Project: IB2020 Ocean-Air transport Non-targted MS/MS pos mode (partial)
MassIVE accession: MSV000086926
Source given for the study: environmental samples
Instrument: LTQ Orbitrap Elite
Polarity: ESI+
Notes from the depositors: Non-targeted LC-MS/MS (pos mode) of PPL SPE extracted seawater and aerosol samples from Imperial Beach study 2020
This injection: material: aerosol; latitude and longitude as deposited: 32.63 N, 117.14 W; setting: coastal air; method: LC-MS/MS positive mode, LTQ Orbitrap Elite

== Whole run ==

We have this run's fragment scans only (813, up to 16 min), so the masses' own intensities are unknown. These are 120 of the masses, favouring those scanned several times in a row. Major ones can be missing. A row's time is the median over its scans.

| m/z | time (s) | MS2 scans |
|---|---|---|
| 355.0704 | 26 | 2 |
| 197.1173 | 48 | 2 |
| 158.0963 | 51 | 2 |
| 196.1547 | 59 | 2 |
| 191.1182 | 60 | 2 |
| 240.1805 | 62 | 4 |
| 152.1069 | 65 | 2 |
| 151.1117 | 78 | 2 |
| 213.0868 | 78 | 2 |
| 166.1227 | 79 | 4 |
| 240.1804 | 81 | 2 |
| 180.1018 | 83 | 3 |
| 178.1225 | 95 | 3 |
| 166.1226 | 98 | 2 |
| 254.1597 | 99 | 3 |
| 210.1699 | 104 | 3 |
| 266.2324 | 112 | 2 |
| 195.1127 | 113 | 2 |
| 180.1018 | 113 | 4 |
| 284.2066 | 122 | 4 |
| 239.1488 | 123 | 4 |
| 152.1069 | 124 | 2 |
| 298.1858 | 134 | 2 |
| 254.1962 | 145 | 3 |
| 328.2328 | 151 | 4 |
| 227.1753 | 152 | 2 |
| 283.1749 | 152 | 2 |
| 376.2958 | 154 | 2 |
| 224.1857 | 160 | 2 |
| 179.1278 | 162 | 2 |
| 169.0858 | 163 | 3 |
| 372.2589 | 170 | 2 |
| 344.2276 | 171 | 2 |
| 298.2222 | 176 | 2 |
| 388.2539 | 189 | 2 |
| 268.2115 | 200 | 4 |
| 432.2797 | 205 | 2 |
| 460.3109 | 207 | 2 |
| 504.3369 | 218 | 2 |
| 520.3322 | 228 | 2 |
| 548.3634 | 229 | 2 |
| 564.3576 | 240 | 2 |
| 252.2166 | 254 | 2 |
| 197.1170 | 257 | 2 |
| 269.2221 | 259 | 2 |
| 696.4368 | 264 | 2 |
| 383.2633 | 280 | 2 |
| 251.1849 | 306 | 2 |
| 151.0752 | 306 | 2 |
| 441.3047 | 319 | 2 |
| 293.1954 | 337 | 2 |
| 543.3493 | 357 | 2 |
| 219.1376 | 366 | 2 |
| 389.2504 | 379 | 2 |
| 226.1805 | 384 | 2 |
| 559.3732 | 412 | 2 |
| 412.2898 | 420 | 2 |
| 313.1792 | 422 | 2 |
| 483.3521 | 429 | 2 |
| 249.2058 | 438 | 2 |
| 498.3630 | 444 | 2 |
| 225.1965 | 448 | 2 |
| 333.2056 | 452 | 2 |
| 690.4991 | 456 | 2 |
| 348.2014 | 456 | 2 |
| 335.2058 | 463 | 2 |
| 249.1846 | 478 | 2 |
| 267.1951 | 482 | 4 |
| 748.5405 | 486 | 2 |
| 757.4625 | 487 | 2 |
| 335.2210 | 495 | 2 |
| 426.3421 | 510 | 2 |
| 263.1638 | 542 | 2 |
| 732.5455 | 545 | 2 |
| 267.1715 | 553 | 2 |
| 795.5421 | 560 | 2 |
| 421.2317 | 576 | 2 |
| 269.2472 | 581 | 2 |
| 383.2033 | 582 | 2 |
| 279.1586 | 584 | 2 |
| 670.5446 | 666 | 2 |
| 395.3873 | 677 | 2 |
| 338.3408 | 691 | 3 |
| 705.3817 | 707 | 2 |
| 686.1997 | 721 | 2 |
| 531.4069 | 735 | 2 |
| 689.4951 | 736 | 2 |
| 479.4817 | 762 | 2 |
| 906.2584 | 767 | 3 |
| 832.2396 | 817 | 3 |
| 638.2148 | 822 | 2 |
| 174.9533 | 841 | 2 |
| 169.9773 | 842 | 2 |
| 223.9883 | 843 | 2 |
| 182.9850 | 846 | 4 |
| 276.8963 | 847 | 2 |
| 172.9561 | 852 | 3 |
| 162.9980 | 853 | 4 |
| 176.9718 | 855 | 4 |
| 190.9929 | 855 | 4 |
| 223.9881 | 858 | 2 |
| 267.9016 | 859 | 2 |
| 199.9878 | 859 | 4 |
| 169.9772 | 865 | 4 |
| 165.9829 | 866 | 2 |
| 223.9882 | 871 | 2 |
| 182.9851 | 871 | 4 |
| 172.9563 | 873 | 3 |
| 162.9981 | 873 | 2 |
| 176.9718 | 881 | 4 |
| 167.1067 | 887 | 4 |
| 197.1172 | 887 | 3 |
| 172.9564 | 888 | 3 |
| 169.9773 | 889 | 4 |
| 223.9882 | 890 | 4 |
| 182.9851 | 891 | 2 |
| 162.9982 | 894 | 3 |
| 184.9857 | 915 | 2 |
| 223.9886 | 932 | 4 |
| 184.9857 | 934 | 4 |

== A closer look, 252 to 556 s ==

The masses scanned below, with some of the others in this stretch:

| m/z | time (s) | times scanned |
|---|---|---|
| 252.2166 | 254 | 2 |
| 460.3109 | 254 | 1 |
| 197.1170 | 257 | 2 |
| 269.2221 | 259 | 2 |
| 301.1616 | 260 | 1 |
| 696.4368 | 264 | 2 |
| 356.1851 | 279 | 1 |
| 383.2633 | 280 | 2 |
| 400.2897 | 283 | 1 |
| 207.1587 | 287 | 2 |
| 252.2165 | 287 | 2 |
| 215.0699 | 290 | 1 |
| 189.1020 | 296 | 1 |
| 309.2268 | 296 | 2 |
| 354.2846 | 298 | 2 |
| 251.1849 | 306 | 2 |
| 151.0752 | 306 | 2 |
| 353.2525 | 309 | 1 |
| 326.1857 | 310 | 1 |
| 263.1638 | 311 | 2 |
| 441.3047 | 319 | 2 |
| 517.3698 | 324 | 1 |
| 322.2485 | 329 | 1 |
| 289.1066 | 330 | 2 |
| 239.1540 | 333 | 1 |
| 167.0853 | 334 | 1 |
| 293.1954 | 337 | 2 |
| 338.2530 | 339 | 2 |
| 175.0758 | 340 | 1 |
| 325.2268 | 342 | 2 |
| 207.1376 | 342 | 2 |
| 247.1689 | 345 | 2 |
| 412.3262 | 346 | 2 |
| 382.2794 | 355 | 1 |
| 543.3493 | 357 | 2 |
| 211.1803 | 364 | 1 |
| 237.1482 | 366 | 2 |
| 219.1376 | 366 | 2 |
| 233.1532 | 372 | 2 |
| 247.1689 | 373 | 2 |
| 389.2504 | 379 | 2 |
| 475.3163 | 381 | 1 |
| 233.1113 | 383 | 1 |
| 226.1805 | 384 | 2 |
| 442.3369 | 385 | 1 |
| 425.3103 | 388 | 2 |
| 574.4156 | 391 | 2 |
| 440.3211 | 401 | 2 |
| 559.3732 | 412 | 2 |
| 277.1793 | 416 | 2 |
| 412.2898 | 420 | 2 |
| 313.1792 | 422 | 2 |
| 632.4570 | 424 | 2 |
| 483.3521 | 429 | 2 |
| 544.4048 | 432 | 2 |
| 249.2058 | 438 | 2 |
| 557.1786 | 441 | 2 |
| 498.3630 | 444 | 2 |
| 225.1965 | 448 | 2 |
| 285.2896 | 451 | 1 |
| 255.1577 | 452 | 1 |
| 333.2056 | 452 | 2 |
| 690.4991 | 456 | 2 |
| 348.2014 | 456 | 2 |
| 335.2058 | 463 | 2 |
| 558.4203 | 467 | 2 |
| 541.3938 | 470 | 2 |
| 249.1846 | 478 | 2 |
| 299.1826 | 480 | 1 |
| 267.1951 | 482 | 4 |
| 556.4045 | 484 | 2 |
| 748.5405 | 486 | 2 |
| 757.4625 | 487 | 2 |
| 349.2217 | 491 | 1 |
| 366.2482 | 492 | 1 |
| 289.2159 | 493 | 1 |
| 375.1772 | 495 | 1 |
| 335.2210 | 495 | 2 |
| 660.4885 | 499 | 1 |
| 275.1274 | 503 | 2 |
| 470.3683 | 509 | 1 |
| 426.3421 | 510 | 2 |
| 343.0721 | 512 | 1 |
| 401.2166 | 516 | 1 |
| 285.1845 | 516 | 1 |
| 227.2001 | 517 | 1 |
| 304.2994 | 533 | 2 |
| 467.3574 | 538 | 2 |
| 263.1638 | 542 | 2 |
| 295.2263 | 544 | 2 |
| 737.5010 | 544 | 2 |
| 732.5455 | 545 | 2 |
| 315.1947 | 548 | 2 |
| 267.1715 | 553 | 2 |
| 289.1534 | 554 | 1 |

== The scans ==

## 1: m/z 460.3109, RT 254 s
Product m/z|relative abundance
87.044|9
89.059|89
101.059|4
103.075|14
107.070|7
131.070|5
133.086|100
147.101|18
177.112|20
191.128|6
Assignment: Fragment formulas: 177.112 C8H17O4+, 147.101 C7H15O3+, 133.086 C6H13O3+, 89.059 C4H9O2+. Likely formula C20H42O10 ([M+NH4]+, ion C20H46NO10+). Likely class: Organooxygen compounds.
Chance of each structure for C20H42O10 [M+NH4]+:
- 9% CC(O)COC(C)COCCOCCOCCOCCOCCOCCOCCO (in silico)
- 6% CC(CO)OCC(C)OCCOCCOCCOCCOCCOCCOCCO (in silico)
- 85% something else

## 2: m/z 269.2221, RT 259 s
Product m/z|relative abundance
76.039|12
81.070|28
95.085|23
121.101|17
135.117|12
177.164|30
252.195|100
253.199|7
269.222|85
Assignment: Likely formula C15H28N2O2 ([M+H]+, ion C15H29N2O2+).

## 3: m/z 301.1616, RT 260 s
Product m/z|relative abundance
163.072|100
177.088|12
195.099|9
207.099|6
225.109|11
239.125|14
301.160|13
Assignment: Peaks explained: 239.125 C9H15N6O2+, 225.109 C8H13N6O2+, 207.099 C8H11N6O+, 195.099 C7H11N6O+, 163.072 C6H7N6+. Likely formula C11H20N6O4 ([M+H]+, ion C11H21N6O4+).
Chance of each structure:
- 18% COCNc1nc(N(CO)COC)nc(N(CO)COC)n1 as [M+H-H2O]+
- 7% COCNc1nc(NC(C)=O)nc(N(COC)COC)n1 as [M+H]+
- 6% COCN(CO)c1nc(NCO)nc(N(COC)COC)n1 as [M+H-H2O]+
- 4% COCNc1nc(N(C)COC)nc(N(C=O)COC)n1 as [M+H]+
- 65% something else

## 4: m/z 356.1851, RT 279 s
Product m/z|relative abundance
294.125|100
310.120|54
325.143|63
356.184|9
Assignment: Neutral formula C21H25NO4 ([M+H]+); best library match Glaucine, SMILES COc1cc2c(cc1OC)-c1c(OC)c(OC)cc3c1C(C2)N(C)CC3.

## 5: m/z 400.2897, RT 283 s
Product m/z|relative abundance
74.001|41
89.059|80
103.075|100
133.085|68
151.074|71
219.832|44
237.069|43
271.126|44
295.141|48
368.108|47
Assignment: The ion is C18H42NO8+. This ion alone may not settle the call.

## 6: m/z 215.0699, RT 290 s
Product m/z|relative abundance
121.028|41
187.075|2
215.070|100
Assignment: Fragment formulas: 187.075 C12H11O2+, 121.028 C7H5O2+. The ion is C13H11O3+.

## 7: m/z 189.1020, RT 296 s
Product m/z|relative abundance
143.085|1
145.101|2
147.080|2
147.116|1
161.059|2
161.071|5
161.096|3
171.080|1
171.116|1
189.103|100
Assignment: Fragment formulas: 161.071 C9H9N2O+, 147.080 C10H11O+. Likely formula C11H12N2O ([M+H]+, ion C11H13N2O+).

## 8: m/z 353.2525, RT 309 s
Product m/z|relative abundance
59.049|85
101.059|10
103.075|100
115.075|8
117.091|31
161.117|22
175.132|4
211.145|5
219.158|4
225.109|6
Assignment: Assigned ions: 161.117 C8H17O3+, 117.091 C6H13O2+, 103.075 C5H11O2+, 59.049 C3H7O+. Likely formula C17H36O7 ([M+H]+, ion C17H37O7+).
Chance of each structure for C17H36O7 [M+H]+:
- 9% CC(O)COC(C)COC(C)COC(C)COC(C)COC(C)O
- 3% CC(O)COC(C)COC(C)COC(C)COC(C)COCCO (in silico)
- 88% something else

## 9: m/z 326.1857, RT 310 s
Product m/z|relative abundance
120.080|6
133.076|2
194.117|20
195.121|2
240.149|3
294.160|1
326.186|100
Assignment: Fragment formulas: 294.160 C18H20N3O+, 240.149 C15H18N3+, 194.117 C11H16NO2+, 133.076 C8H9N2+, 120.080 C8H10N+. Likely formula C19H23N3O2 ([M+H]+, ion C19H24N3O2+).

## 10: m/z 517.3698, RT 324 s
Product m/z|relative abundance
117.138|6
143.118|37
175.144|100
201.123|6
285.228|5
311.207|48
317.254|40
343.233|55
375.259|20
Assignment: Likely formula C24H48N6O6 ([M+H]+, ion C24H49N6O6+).
Chance of each structure for C24H48N6O6 [M+H]+:
- 21% COC(=O)NCCCCCCNC(=O)NCCCCCCNC(=O)NCCCCCCNC(=O)OC (in silico)
- 79% something else

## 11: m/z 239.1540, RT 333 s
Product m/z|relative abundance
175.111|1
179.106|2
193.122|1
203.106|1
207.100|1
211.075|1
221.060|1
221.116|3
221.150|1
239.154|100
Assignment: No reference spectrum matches. No formula scored well.

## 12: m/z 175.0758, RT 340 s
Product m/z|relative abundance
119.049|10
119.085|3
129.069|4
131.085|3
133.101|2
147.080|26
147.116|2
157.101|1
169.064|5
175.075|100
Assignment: Fragments: 147.080 C10H11O+, 131.085 C10H11+, 129.069 C10H9+, 119.085 C9H11+, 119.049 C8H7O+. The ion is C11H11O2+.

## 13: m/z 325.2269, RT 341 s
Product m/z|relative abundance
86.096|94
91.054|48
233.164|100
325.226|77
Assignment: Peaks explained: 233.164 C14H21N2O+, 91.054 C7H7+, 86.096 C5H12N+. The ion is C21H29N2O+.

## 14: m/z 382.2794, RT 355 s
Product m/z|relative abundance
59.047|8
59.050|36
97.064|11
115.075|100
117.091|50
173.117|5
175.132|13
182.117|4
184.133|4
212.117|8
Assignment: Peaks explained: 175.132 C9H19O3+, 173.117 C9H17O3+, 117.091 C6H13O2+, 115.075 C6H11O2+, 97.064 C6H9O+, 59.050 C3H7O+. Likely formula C18H36O7 ([M+NH4]+, ion C18H40NO7+). Likely class: Organooxygen compounds.
Chance of each structure for C18H36O7 [M+NH4]+:
- 7% CC(O)COC(C)COC(C)COC(C)COC(C)COCC1CO1 (in silico)
- 4% CC(O)COC(C)COCC(C)OCC(C)OCC1COC(C)(C)O1
- 3% CC(=O)COCC(C)OCC(C)OCC(C)OCC(C)OCC(C)O (in silico)
- 86% something else

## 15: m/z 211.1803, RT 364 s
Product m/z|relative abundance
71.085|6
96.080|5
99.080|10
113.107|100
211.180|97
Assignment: Fragments: 113.107 C6H13N2+, 99.080 C6H11O+, 96.080 C6H10N+, 71.085 C5H11+. The ion is C12H23N2O+.

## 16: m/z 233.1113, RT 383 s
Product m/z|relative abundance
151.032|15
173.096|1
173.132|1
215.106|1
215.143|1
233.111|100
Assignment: Fragment formulas: 173.132 C13H17+, 151.032 C7H7N2S+. Likely formula C13H16N2S ([M+H]+, ion C13H17N2S+).
Chance of each structure for C13H16N2S [M+H]+:
- 32% N-Cyclohexyl-1,3-benzothiazol-2-amine, c1ccc2sc(NC3CCCCC3)nc2c1
- 68% something else

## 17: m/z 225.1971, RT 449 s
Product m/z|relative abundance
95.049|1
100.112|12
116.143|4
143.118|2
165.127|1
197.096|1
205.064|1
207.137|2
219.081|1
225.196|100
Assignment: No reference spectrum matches. No formula scored well. Fragments with one fitting formula: 165.127 C11H17O+, 143.118 C7H15N2O+, 116.143 C7H18N+, 100.112 C6H14N+, 95.049 C6H7O+.

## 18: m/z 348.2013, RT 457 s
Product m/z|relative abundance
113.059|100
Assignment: Best ion formula, uncertain: C16H30NO7+.

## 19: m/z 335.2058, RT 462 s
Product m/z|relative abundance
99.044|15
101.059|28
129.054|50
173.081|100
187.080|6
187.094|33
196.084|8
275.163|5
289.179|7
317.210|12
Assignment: Likely formula C16H30O7 ([M+H]+, ion C16H31O7+).
Chance of each structure for C16H30O7 [M+H]+:
- 43% 6-[2-[2-(2-butoxyethoxy)ethoxy]ethoxy]-6-oxohexanoic acid, CCCCOCCOCCOCCOC(=O)CCCCC(=O)O
- 4% 6-[2-(4,4-diethoxybutoxy)ethoxy]-6-oxohexanoic acid, CCOC(CCCOCCOC(=O)CCCCC(=O)O)OCC
- 53% something else

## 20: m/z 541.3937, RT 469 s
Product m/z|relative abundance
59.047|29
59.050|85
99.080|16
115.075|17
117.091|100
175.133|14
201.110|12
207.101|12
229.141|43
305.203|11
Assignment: [M+H]+ of C27H56O10, probably PPG (9), CC(O)COC(C)COC(C)COC(C)COC(C)COC(C)COC(C)COC(C)COC(C)CO. A better scan would help confirm this.
Chance of each structure for C27H56O10 [M+H]+:
- 86% PPG (9), CC(O)COC(C)COC(C)COC(C)COC(C)COC(C)COC(C)COC(C)COC(C)CO
- 14% something else

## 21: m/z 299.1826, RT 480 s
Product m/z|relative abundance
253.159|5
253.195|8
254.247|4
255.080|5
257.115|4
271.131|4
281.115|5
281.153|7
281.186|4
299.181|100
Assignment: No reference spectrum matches. No formula scored well.

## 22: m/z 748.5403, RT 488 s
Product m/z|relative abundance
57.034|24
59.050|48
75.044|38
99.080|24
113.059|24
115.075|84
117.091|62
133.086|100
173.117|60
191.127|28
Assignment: Assigned product ions: 173.117 C9H17O3+, 133.086 C6H13O3+, 117.091 C6H13O2+, 115.075 C6H11O2+, 75.044 C3H7O2+, 59.050 C3H7O+. Likely formula C36H74O14 ([M+NH4]+, ion C36H78NO14+).

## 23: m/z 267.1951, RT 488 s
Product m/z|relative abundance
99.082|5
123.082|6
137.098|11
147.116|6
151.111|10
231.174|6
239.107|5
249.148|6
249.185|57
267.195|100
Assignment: Likely formula C16H26O3 ([M+H]+, ion C16H27O3+). A better scan would help confirm this.

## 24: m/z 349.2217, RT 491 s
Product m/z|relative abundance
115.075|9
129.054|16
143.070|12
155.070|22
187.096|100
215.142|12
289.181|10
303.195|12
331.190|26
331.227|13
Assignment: The ion is C17H33O7+. This ion alone may not settle the call.

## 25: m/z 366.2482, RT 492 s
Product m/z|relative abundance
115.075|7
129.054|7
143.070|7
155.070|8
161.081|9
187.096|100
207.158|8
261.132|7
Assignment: Assigned ions: 187.096 C9H15O4+, 161.081 C7H13O4+. Likely formula C17H32O7 ([M+NH4]+, ion C17H36NO7+).
Chance of each structure for C17H32O7 [M+NH4]+:
- 15% CCCCOCCOCCOCCOC(=O)CCCCC(=O)OC (in silico)
- 85% something else

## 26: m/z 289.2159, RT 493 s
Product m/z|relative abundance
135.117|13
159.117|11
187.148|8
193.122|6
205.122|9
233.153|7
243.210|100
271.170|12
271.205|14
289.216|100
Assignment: Peaks explained: 271.205 C19H27O+, 243.210 C18H27+, 205.122 C13H17O2+, 187.148 C14H19+, 159.117 C12H15+, 135.117 C10H15+. The ion is C19H29O2+.

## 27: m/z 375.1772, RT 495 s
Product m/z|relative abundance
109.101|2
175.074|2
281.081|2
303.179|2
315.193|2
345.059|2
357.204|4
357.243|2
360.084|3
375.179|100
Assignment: Likely formula C19H28O6 ([M+Na]+, ion C19H28NaO6+).
Chance of each structure for C19H28O6 [M+Na]+:
- 14% [4]-Gingerdiol 3,5-diacetate, CCCC(CC(CCc1ccc(O)c(OC)c1)OC(C)=O)OC(C)=O
- 7% CC(=O)OC1CCC2(C)CC3OC(=O)C(C)C3C(OC(C)=O)C2C1C
- 7% CC(=O)OC1CC(OC(C)=O)C2(C)CC3C(CC(C)C12)OC(=O)C3C
- 72% something else

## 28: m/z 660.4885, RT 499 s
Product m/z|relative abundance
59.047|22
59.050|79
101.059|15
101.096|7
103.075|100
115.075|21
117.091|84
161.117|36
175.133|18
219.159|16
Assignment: Fragment formulas: 175.133 C9H19O3+, 161.117 C8H17O3+, 117.091 C6H13O2+, 115.075 C6H11O2+, 103.075 C5H11O2+, 59.050 C3H7O+. Likely formula C32H66O12 ([M+NH4]+, ion C32H70NO12+).
Chance of each structure for C32H66O12 [M+NH4]+:
- 7% CCOCC(O)COC(C)COC(C)COC(C)COC(C)COC(C)COC(C)COC(C)COC(C)COC(C)CO
- 6% CC(CO)OCC(C)OCC(C)OCC(C)OCC(C)OCC(C)OCC(C)OCC(C)OCC(C)OCC(C)OCCO (in silico)
- 87% something else

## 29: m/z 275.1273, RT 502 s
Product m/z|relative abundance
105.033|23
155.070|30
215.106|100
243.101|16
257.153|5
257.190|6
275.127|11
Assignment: Peaks explained: 243.101 C15H15O3+, 215.106 C14H15O2+, 155.070 C8H11O3+, 105.033 C7H5O+. The ion is C16H19O4+.

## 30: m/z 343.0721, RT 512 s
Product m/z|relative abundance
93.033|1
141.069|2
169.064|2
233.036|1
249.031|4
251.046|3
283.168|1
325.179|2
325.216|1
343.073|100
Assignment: Best ion formula, uncertain: C18H16O5P+.
Chance of each structure for C18H15O5P [M+H]+:
- 14% Para-hydroxy triphenyl phosphate, O=P(Oc1ccccc1)(Oc1ccccc1)Oc1ccc(O)cc1
- 11% phenoxy diphenyl phosphate, O=P(OOc1ccccc1)(Oc1ccccc1)Oc1ccccc1
- 75% something else

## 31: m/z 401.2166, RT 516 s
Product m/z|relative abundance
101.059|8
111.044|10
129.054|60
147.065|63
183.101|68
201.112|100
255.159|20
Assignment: Peaks explained: 201.112 C10H17O4+, 183.101 C10H15O3+, 147.065 C6H11O4+, 129.054 C6H9O3+. The ion is C20H33O8+.

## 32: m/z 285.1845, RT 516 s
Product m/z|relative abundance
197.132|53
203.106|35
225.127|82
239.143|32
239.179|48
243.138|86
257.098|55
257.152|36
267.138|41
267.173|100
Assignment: Fragment formulas: 267.173 C19H23O+, 243.138 C16H19O2+, 225.127 C16H17O+, 197.132 C15H17+. The ion is C19H25O2+.

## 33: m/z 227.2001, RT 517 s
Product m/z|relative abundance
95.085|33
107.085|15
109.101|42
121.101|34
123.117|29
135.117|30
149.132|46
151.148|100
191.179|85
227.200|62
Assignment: Fragments: 191.179 C14H23+, 151.148 C11H19+, 149.132 C11H17+, 109.101 C8H13+. The ion is C14H27O2+.

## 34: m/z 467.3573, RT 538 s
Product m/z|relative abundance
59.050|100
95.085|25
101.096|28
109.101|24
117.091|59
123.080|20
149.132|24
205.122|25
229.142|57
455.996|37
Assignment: Peaks explained: 205.122 C13H17O2+, 149.132 C11H17+, 117.091 C6H13O2+, 101.096 C6H13O+, 95.085 C7H11+, 59.050 C3H7O+. Best ion formula, uncertain: C24H51O8+.
Chance of each structure for C24H50O8 [M+H]+:
- 34% CCCOC(C)COC(C)COC(C)COC(C)COC(C)COC(C)COC(C)CO
- 66% something else

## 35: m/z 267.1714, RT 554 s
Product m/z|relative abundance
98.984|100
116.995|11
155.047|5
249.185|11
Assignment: Fragments: 155.047 C4H12O4P+, 98.984 H4O4P+. [M+H]+ of C12H27O4P, probably Tributyl phosphate, CCCCOP(=O)(OCCCC)OCCCC.
Chance of each structure for C12H27O4P [M+H]+:
- 82% Tributyl phosphate, CCCCOP(=O)(OCCCC)OCCCC
- 18% something else

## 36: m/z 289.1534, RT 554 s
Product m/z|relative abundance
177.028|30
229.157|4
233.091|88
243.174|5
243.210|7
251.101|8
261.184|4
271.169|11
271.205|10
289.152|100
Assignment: Elutes with scan 35, and together they fit one molecule, C12H27O4P, as [M+H]+ there and [M+Na]+ here. So this ion is probably C12H27NaO4P+.
Chance of each structure for C12H27O4P [M+Na]+:
- 27% Triisobutyl phosphate, CC(C)COP(=O)(OCC(C)C)OCC(C)C
- 6% Tributyl phosphate, CCCCOP(=O)(OCCCC)OCCCC
- 67% something else

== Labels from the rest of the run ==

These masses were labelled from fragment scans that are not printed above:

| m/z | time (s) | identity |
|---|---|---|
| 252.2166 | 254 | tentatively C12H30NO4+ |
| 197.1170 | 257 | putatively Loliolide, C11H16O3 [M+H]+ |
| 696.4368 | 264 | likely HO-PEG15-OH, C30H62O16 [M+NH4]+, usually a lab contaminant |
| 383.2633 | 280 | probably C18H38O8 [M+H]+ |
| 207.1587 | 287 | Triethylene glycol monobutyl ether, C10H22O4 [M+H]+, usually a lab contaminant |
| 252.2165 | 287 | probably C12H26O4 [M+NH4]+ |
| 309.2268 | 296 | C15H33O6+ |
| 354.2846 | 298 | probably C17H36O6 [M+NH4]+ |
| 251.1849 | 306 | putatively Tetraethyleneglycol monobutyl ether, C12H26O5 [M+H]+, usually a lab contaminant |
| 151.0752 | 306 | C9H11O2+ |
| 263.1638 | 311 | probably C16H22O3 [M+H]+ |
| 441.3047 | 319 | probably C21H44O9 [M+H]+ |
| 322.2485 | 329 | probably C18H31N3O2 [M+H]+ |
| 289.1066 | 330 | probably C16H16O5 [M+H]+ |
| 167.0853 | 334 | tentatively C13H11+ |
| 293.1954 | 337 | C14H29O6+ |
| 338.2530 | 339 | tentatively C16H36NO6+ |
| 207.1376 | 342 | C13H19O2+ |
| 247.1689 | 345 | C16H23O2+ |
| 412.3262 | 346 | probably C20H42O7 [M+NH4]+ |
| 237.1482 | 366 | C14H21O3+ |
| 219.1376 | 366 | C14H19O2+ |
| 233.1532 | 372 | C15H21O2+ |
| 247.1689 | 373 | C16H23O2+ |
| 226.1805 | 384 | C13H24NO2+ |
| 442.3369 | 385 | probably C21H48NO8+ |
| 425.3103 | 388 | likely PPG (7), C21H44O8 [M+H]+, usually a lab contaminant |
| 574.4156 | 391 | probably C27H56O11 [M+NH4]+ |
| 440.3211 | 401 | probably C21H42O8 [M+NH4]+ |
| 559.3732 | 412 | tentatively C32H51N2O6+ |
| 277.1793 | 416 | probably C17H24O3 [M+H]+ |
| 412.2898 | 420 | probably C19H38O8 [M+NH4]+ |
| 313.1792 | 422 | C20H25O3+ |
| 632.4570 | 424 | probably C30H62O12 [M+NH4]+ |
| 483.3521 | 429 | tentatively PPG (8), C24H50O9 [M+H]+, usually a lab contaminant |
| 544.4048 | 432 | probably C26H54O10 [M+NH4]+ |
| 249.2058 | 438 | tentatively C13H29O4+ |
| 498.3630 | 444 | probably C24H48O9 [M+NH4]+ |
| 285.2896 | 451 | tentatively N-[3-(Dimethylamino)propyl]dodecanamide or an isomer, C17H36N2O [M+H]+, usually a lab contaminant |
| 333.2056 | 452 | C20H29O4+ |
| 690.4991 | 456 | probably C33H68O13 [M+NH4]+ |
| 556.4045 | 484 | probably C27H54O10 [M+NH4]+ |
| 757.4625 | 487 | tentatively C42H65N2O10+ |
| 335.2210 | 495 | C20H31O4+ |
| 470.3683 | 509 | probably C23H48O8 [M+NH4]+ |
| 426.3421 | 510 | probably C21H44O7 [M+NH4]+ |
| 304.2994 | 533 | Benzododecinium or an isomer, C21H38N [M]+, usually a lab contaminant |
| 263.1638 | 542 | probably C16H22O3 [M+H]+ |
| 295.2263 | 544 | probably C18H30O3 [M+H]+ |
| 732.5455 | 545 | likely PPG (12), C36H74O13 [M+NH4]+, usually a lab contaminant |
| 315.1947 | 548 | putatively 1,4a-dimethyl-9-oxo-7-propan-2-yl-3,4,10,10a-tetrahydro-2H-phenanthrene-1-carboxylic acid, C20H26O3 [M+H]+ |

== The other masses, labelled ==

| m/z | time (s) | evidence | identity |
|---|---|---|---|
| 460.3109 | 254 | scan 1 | probably C20H42O10 [M+NH4]+ |
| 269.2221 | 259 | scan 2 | probably C15H28N2O2 [M+H]+ |
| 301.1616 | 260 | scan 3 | probably C11H20N6O4 [M+H]+ |
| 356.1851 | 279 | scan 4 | putatively Glaucine, C21H25NO4 [M+H]+ |
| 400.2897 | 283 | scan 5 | probably C18H42NO8+ |
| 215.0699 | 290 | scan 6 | C13H11O3+ |
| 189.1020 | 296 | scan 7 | probably C11H12N2O [M+H]+ |
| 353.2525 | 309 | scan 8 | probably C17H36O7 [M+H]+ |
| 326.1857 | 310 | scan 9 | probably C19H23N3O2 [M+H]+ |
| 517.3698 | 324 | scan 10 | probably C24H48N6O6 [M+H]+ |
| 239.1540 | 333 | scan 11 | unlabelled |
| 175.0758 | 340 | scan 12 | C11H11O2+ |
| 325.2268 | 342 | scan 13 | C21H29N2O+ |
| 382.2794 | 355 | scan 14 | probably C18H36O7 [M+NH4]+ |
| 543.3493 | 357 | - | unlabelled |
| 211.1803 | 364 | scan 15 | C12H23N2O+ |
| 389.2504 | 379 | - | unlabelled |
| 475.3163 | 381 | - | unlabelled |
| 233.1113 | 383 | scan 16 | probably C13H16N2S [M+H]+ |
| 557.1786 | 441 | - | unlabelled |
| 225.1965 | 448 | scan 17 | unlabelled |
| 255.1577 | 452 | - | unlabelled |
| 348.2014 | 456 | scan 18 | tentatively C16H30NO7+ |
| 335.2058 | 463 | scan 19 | probably C16H30O7 [M+H]+ |
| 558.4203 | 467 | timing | probably [M+NH4]+ of the molecule that gives 541.3938 (likely PPG (9)), usually a lab contaminant |
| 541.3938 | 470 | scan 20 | likely PPG (9), C27H56O10 [M+H]+, usually a lab contaminant |
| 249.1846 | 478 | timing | probably [M+H-H2O]+ of the molecule that gives 267.1951 (C16H26O3) |
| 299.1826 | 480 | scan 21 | unlabelled |
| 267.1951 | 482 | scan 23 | probably C16H26O3 [M+H]+ |
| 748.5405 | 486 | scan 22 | probably C36H74O14 [M+NH4]+ |
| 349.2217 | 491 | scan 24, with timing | probably [M+H]+ of the molecule that gives 366.2482 (C17H32O7) |
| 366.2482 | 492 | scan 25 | probably C17H32O7 [M+NH4]+ |
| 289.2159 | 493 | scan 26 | C19H29O2+ |
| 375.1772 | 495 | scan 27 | probably C19H28O6 [M+Na]+ |
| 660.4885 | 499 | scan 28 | probably C32H66O12 [M+NH4]+ |
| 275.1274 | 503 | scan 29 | C16H19O4+ |
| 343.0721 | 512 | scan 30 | tentatively C18H16O5P+ |
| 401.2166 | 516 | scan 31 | C20H33O8+ |
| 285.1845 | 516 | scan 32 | C19H25O2+ |
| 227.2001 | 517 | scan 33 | C14H27O2+ |
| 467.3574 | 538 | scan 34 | tentatively C24H51O8+ |
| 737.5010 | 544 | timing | probably [M+Na]+ of the molecule that gives 732.5455 (likely PPG (12)), usually a lab contaminant |
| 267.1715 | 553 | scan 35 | likely Tributyl phosphate, C12H27O4P [M+H]+, usually a lab contaminant |
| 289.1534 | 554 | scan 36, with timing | probably [M+Na]+ of the molecule that gives 267.1715 (likely Tributyl phosphate), usually a lab contaminant |

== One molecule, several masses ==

- At 470 s, 2 masses probably come from one molecule, likely PPG (9) (C27H56O10), usually a lab contaminant: 541.3938 [M+H]+ and 558.4203 [M+NH4]+.
- At 482 s, 2 masses probably come from one molecule, C16H26O3: 267.1951 [M+H]+ and 249.1846 [M+H-H2O]+.
- At 492 s, 2 masses probably come from one molecule, C17H32O7: 366.2482 [M+NH4]+ and 349.2217 [M+H]+.
- At 545 s, 2 masses probably come from one molecule, likely PPG (12) (C36H74O13), usually a lab contaminant: 732.5455 [M+NH4]+ and 737.5010 [M+Na]+.
- At 553 s, 2 masses probably come from one molecule, likely Tributyl phosphate (C12H27O4P), usually a lab contaminant: 267.1715 [M+H]+ and 289.1534 [M+Na]+.